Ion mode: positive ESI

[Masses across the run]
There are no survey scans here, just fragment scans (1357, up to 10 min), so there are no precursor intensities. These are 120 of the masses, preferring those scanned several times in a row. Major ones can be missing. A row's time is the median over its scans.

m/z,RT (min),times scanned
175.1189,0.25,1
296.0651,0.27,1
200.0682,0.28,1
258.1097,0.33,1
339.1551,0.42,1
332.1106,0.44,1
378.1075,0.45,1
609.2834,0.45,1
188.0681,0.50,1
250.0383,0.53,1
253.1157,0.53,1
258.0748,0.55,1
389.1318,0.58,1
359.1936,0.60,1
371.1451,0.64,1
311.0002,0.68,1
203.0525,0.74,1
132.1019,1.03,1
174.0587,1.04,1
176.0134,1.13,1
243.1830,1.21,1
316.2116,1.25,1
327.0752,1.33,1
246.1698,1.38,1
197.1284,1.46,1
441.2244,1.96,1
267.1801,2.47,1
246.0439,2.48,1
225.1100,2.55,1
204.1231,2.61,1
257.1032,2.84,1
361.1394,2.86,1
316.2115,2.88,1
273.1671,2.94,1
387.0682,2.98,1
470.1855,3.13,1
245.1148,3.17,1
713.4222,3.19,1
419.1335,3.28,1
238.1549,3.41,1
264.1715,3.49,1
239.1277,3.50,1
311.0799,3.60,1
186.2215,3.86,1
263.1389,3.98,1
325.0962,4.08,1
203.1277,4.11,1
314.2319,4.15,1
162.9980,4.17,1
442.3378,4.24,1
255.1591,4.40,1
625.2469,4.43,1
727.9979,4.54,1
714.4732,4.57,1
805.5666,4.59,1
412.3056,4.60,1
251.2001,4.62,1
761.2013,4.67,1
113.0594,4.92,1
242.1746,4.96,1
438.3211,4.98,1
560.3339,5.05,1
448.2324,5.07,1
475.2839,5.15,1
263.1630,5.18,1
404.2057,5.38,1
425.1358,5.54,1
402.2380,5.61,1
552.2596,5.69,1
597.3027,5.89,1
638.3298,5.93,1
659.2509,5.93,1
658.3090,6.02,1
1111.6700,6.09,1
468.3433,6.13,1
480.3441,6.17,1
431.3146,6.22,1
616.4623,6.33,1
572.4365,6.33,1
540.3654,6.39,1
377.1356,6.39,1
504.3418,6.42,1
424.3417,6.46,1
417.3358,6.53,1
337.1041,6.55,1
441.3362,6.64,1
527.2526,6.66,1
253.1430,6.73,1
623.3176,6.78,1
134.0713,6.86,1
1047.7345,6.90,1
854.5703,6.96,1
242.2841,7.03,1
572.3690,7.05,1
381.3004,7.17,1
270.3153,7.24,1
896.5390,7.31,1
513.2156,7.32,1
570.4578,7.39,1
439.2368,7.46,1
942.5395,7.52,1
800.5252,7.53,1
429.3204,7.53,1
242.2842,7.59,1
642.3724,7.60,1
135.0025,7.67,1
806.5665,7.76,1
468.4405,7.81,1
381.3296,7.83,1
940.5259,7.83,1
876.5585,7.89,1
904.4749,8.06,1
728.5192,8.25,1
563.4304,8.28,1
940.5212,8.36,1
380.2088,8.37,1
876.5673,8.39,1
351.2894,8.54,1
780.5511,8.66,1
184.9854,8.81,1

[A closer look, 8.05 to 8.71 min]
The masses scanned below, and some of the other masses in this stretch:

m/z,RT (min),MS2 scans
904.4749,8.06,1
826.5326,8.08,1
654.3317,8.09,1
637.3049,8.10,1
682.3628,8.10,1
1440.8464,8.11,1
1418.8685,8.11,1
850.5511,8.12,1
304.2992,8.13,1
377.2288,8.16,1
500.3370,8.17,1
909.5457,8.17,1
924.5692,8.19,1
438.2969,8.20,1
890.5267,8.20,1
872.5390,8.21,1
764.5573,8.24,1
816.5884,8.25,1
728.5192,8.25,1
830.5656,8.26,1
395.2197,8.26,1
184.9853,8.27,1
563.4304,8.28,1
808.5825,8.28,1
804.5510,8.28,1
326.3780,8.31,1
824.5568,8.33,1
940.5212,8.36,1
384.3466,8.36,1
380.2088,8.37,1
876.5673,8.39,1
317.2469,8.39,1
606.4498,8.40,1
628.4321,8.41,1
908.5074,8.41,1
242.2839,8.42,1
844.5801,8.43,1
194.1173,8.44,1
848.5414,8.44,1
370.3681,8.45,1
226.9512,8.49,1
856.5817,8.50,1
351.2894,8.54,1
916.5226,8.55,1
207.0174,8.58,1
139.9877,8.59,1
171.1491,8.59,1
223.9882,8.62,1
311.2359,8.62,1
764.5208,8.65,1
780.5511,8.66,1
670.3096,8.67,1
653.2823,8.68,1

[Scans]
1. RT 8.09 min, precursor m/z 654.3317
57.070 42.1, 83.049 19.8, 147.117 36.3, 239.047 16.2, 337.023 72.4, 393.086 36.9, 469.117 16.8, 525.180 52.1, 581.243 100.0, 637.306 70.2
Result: Tentatively CC(C)(C)c1ccc(OP2(=O)OCC3(CO2)COP(=O)(Oc2ccc(C(C)(C)C)cc2C(C)(C)C)OC3)c(C(C)(C)C)c1 (C33H50O8P2, [M+NH4]+). Confidence 0.64.
Peaks:
  637.306 C33H51O8P2+ (NH3 lost)
  581.243 C29H43O8P2+ (C4H11N lost)
  525.180 C25H35O8P2+
  469.117 C21H27O8P2+
  393.086 C15H23O8P2+
  337.023 C11H15O8P2+
  239.047 C11H12O4P+
  147.117 C11H15+
  83.049 C5H7O+
  57.070 C4H9+
Candidates for C33H50O8P2 [M+NH4]+, with the chance of each:
  CC(C)(C)c1ccc(OP2(=O)OCC3(CO2)COP(=O)(Oc2ccc(C(C)(C)C)cc2C(C)(C)C)OC3)c(C(C)(C)C)c1 (64%)
  something else (36%)

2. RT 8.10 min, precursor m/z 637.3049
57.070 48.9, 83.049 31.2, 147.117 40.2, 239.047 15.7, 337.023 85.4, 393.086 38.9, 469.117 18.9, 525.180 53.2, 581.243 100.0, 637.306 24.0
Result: Appears at about the same time as scan 1, and together they fit one molecule, C33H50O8P2, as [M+NH4]+ there and [M+H]+ here. So this ion is probably C33H51O8P2+.
Peaks:
  637.306 C33H51O8P2+ precursor
  581.243 C29H43O8P2+ (C4H8 lost)
  525.180 C25H35O8P2+
  469.117 C21H27O8P2+
  393.086 C15H23O8P2+
  337.023 C11H15O8P2+
  239.047 C11H12O4P+
  147.117 C11H15+
  83.049 C5H7O+
  57.070 C4H9+

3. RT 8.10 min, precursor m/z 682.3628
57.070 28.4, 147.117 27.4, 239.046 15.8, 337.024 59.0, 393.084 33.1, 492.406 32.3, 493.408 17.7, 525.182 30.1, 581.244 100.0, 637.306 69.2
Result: Mass differences fit C2H7N to 637.306. Fragments with one fitting formula: 147.117 C11H15+, 57.070 C4H9+.

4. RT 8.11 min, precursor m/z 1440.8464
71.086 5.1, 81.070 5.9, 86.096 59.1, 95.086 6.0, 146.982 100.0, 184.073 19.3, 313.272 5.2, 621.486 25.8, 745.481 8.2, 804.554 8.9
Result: Fragments with one fitting formula: 95.086 C7H11+, 86.096 C5H12N+, 81.070 C6H9+, 71.086 C5H11+.

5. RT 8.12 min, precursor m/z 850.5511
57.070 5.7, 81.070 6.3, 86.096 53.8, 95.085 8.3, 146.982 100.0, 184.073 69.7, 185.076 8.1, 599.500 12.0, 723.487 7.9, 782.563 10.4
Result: Fragments with one fitting formula: 95.085 C7H11+, 86.096 C5H12N+, 81.070 C6H9+, 57.070 C4H9+.

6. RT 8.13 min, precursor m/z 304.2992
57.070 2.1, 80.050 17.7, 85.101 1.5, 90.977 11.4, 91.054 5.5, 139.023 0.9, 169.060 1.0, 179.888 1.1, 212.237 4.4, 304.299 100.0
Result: [M]+ of C21H38N; probably Cetylpyridinium, CCCCCCCCCCCCCCCC[n+]1ccccc1 or a near isomer. Confidence 0.90. Likely class: Pyridines and derivatives.
Peaks:
  304.299 C21H38N+ precursor
  212.237 C14H30N+ (C7H8 lost)
  91.054 C7H7+
  85.101 C6H13+
  80.050 C5H6N+
  57.070 C4H9+

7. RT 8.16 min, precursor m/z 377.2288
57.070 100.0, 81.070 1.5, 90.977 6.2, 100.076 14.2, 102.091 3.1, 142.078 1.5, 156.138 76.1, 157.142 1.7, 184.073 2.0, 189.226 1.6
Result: Formula candidates: C17H33N2O7+, score 0.14. Fragments with one fitting formula: 156.138 C9H18NO+, 100.076 C5H10NO+, 57.070 C4H9+.

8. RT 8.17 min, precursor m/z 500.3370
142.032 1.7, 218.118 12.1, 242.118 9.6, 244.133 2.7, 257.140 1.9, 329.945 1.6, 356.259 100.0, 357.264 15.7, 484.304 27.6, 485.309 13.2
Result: Formula candidates: C30H46NO5+, score 0.89. Under C30H46NO5+: peaks explained: 484.304 C29H42NO5+, 356.259 C23H34NO2+, 242.118 C15H16NO2+, 218.118 C13H16NO2+.

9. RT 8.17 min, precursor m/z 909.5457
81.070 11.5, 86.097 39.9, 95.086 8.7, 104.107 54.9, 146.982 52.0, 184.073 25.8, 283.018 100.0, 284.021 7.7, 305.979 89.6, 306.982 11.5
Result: Fragments with one fitting formula: 104.107 C5H14NO+, 95.086 C7H11+, 86.097 C5H12N+, 81.070 C6H9+.

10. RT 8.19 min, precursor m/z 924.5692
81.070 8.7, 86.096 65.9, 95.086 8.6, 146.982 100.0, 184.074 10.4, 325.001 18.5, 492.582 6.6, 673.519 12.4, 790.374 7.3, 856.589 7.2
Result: Fragments with one fitting formula: 95.086 C7H11+, 86.096 C5H12N+, 81.070 C6H9+.

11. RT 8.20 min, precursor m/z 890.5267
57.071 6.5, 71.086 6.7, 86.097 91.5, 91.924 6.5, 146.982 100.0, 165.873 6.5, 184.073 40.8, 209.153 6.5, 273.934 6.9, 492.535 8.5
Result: Fragments with one fitting formula: 86.097 C5H12N+, 71.086 C5H11+, 57.071 C4H9+.

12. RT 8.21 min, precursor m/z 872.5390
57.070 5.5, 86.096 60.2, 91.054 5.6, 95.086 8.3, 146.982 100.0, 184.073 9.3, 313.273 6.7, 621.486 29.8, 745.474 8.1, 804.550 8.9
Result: Tentative composition C47H80NNaO10P+. Another ion of the same compound would help confirm this. Confidence 0.55.
Peaks:
  313.273 C19H37O3+
  146.982 C2H5NaO4P+
  95.086 C7H11+
  91.054 C7H7+
  86.096 C5H12N+
  57.070 C4H9+

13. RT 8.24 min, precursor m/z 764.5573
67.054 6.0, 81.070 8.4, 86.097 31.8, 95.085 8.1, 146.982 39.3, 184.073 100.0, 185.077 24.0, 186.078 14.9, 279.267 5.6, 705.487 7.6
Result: Tentative composition C42H80NNaO7P+. Confidence 0.85. Likely class: Glycerophospholipids.
Peaks:
  146.982 C2H5NaO4P+
  95.085 C7H11+
  86.097 C5H12N+
  81.070 C6H9+
  67.054 C5H7+

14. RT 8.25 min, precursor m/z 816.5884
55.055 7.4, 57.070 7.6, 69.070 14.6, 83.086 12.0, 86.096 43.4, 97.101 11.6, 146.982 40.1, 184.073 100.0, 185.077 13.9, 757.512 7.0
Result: Tentative composition C48H83NO7P+. Another ion of the same compound would help confirm this. Confidence 0.76.
Peaks:
  184.073 C5H15NO4P+
  97.101 C7H13+
  86.096 C5H12N+
  83.086 C6H11+
  69.070 C5H9+
  57.070 C4H9+
  55.055 C4H7+

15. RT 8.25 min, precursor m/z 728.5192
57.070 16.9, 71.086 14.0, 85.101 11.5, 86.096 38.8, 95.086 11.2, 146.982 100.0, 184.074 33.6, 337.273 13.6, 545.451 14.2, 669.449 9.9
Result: Tentative composition C38H76NNaO8P+. Confidence 0.57.
Peaks:
  669.449 C35H67NaO8P+ (C3H9N lost)
  146.982 C2H5NaO4P+
  95.086 C7H11+
  86.096 C5H12N+
  85.101 C6H13+
  71.086 C5H11+
  57.070 C4H9+

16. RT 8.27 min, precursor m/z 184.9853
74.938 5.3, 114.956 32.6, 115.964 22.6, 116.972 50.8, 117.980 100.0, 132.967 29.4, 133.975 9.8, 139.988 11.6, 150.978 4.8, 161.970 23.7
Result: Reads as inorganic or metal-containing ion. Confidence 0.80.

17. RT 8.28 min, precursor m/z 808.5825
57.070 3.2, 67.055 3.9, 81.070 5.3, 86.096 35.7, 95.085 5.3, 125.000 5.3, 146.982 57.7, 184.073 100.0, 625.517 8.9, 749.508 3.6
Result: Tentative composition C44H84NNaO8P+. Confidence 0.52.
Peaks:
  146.982 C2H5NaO4P+
  95.085 C7H11+
  86.096 C5H12N+
  81.070 C6H9+

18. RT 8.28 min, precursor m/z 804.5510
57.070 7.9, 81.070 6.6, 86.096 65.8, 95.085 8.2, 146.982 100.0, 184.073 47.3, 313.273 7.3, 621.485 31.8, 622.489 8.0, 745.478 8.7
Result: Likely formula C44H80NO8P ([M+Na]+, ion C44H80NNaO8P+). Confidence 0.75. Likely class: Glycerophospholipids.
Peaks:
  745.478 C41H71NaO8P+ (C3H9N lost)
  313.273 C19H37O3+
  146.982 C2H5NaO4P+
  95.085 C7H11+
  86.096 C5H12N+
  81.070 C6H9+
  57.070 C4H9+

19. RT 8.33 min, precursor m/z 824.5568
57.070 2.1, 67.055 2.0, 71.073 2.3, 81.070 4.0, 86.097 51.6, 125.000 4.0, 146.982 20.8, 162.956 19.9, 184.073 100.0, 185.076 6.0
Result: Tentative composition C47H80NNaO7P+. Another ion of the same compound would help confirm this. Confidence 0.68.
Peaks:
  146.982 C2H5NaO4P+
  86.097 C5H12N+
  81.070 C6H9+

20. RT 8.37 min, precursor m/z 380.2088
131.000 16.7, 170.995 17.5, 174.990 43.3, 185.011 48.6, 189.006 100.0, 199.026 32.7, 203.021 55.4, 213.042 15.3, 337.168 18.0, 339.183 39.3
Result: Reads as metal adduct ion. Confidence 0.87.

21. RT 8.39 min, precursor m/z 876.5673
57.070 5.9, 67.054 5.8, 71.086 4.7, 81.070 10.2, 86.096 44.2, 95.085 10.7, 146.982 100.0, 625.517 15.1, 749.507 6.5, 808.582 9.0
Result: Fragments with one fitting formula: 95.085 C7H11+, 86.096 C5H12N+, 81.070 C6H9+, 67.054 C5H7+, 57.070 C4H9+.

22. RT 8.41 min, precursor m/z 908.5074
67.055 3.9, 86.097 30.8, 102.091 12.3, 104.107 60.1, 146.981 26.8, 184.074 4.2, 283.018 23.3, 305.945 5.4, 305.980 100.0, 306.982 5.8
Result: Fragments with one fitting formula: 104.107 C5H14NO+, 86.097 C5H12N+.

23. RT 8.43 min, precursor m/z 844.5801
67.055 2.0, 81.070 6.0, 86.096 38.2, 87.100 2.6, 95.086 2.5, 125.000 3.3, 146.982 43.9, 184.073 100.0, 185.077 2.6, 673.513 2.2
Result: Tentative composition C47H84NNaO8P+. Another ion of the same compound would help confirm this. Confidence 0.77.
Peaks:
  146.982 C2H5NaO4P+
  86.096 C5H12N+
  81.070 C6H9+

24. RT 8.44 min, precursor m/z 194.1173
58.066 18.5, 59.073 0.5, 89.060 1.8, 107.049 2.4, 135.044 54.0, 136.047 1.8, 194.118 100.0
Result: Tentatively (4-carboxyphenyl)methyl-trimethylazanium, C[N+](C)(C)Cc1ccc(C(=O)O)cc1 (C11H16NO2, [M]+). Confidence 0.58.
Peaks:
  194.118 C11H16NO2+ precursor
  135.044 C8H7O2+ (C3H9N lost)
  107.049 C7H7O+ (C4H9NO lost)
  58.066 C3H8N+
Candidates for C11H16NO2 [M]+, with the chance of each:
  (4-carboxyphenyl)methyl-trimethylazanium, C[N+](C)(C)Cc1ccc(C(=O)O)cc1 (58%)
  (3-carboxyphenyl)methyl-trimethylazanium, C[N+](C)(C)Cc1cccc(C(=O)O)c1 (6%)
  something else (36%)

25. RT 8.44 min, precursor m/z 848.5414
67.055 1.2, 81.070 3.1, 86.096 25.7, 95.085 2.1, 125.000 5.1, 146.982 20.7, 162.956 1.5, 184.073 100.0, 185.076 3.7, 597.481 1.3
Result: Tentative composition C45H80NNaO10P+. Another ion of the same compound would help confirm this. Confidence 0.59.
Peaks:
  146.982 C2H5NaO4P+
  86.096 C5H12N+

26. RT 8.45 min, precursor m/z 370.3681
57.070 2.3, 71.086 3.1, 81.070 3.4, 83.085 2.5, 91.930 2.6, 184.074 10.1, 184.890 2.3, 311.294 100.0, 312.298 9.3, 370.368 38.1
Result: [M]+ of C23H48NO2; probably Choline stearate, CCCCCCCCCCCCCCCCCC(=O)OCC[N+](C)(C)C or a near isomer. Confidence 0.78. Likely class: Organonitrogen compounds.
Peaks:
  370.368 C23H48NO2+ precursor
  311.294 C20H39O2+ (C3H9N lost)

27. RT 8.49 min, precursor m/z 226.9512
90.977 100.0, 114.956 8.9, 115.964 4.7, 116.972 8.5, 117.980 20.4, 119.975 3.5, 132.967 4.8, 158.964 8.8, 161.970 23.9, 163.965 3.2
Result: Reads as salt cluster ion. Confidence 0.80.

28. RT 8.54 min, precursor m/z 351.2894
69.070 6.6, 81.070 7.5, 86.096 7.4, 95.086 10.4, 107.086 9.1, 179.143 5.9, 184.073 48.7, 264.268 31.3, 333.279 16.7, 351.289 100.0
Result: Mass differences fit H2O to 333.279. Fragments with one fitting formula: 107.086 C8H11+, 95.086 C7H11+, 86.096 C5H12N+, 81.070 C6H9+, 69.070 C5H9+.

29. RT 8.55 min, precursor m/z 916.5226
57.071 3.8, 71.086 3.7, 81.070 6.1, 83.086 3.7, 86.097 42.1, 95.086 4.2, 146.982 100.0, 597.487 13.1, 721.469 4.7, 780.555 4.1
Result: Fragments with one fitting formula: 86.097 C5H12N+, 81.070 C6H9+.

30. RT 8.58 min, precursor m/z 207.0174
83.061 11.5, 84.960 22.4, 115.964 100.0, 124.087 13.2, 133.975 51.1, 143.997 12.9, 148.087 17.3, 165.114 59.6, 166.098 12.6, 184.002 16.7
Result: Fragments with one fitting formula: 83.061 C4H7N2+.

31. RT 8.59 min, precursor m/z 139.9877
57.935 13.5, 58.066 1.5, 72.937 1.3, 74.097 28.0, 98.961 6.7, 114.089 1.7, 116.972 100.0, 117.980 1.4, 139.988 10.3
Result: Reads as inorganic or metal-containing ion. This scan alone may not settle the call. Confidence 0.78.

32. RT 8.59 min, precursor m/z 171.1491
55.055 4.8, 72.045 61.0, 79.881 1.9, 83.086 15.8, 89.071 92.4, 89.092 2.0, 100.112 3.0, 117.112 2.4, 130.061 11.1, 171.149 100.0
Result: Likely formula C9H18N2O ([M+H]+, ion C9H19N2O+). Confidence 0.89.
Peaks:
  171.149 C9H19N2O+ precursor
  89.071 C3H9N2O+ (C6H10 lost)
  83.086 C6H11+ (C3H8N2O lost)
  72.045 C3H6NO+ (C6H13N lost)
  55.055 C4H7+
Candidates for C9H18N2O [M+H]+, with the chance of each:
  3-Cyclohexyl-1,1-dimethylurea, CN(C)C(=O)NC1CCCCC1 (28%)
  something else (72%)

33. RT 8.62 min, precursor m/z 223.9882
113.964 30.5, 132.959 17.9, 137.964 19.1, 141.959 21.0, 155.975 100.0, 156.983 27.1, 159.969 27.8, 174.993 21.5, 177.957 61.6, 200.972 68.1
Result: Reads as inorganic or metal-containing ion. Confidence 0.80.

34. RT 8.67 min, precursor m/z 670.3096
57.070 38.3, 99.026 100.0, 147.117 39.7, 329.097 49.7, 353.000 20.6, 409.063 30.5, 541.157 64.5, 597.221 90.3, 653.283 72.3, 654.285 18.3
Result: Mass differences fit NH3 to 653.283. Fragments with one fitting formula: 147.117 C11H15+, 57.070 C4H9+.

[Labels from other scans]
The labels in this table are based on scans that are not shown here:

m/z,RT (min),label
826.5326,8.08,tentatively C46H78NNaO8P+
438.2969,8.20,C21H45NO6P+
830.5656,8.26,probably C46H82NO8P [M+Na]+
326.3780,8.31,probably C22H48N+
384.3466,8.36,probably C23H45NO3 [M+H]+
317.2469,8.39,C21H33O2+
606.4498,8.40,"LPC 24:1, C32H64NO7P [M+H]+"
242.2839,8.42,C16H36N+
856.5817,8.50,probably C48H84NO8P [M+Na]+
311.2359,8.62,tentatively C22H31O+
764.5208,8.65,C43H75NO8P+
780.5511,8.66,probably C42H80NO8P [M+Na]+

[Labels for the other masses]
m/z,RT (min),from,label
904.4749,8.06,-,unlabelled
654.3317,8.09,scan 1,"tentatively CC(C)(C)c1ccc(OP2(=O)OCC3(CO2)COP(=O)(Oc2ccc(C(C)(C)C)cc2C(C)(C)C)OC3)c(C(C)(C)C)c1, C33H50O8P2 [M+NH4]+, usually a lab contaminant"
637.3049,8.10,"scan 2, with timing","probably [M+H]+ of the molecule that gives 654.3317 (C33H50O8P2), usually a lab contaminant"
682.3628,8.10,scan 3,unlabelled
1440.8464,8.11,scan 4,unlabelled
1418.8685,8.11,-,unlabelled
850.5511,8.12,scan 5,unlabelled
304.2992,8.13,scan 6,"likely Cetylpyridinium or an isomer, C21H38N [M]+, usually a lab contaminant"
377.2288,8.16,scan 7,unlabelled
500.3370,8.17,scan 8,unlabelled
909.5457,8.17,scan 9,unlabelled
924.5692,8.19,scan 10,unlabelled
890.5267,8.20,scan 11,unlabelled
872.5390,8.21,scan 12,tentatively C47H80NNaO10P+
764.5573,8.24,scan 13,tentatively C42H80NNaO7P+
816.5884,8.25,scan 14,tentatively C48H83NO7P+
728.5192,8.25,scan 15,tentatively C38H76NNaO8P+
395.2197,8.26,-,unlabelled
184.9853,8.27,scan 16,probably an inorganic or metal-containing ion
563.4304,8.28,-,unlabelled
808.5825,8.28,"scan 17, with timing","tentatively C44H84NNaO8P+, though it may just be [M+H]+ of the molecule that gives 830.5656 (C46H82NO8P)"
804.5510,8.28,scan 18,probably C44H80NO8P [M+Na]+
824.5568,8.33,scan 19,tentatively C47H80NNaO7P+
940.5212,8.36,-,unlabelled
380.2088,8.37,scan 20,probably a metal adduct ion
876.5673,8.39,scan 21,unlabelled
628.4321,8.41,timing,probably [M+Na]+ of the molecule that gives 606.4498 (LPC 24:1)
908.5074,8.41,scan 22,unlabelled
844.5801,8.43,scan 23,tentatively C47H84NNaO8P+
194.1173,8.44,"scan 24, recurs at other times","tentatively (4-carboxyphenyl)methyl-trimethylazanium, C11H16NO2 [M]+, usually a lab contaminant (perhaps background, or a peak's tail)"
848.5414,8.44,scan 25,tentatively C45H80NNaO10P+
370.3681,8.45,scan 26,"likely Choline stearate or an isomer, C23H48NO2 [M]+"
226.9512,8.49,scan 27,probably a salt cluster ion
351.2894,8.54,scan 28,unlabelled
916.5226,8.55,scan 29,unlabelled
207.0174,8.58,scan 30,unlabelled
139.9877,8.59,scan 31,probably an inorganic or metal-containing ion
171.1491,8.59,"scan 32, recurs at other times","probably C9H18N2O [M+H]+ (perhaps background, or a peak's tail)"
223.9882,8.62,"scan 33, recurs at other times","probably an inorganic or metal-containing ion (perhaps background, or a peak's tail)"
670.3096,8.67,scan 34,unlabelled
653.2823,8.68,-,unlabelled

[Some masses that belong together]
- At 8.09 min, 2 masses probably come from one molecule, tentatively CC(C)(C)c1ccc(OP2(=O)OCC3(CO2)COP(=O)(Oc2ccc(C(C)(C)C)cc2C(C)(C)C)OC3)c(C(C)(C)C)c1 (C33H50O8P2), usually a lab contaminant: 654.3317 [M+NH4]+ and 637.3049 [M+H]+.
- At 8.40 min, 2 masses probably come from one molecule, LPC 24:1 (C32H64NO7P): 606.4498 [M+H]+ and 628.4321 [M+Na]+.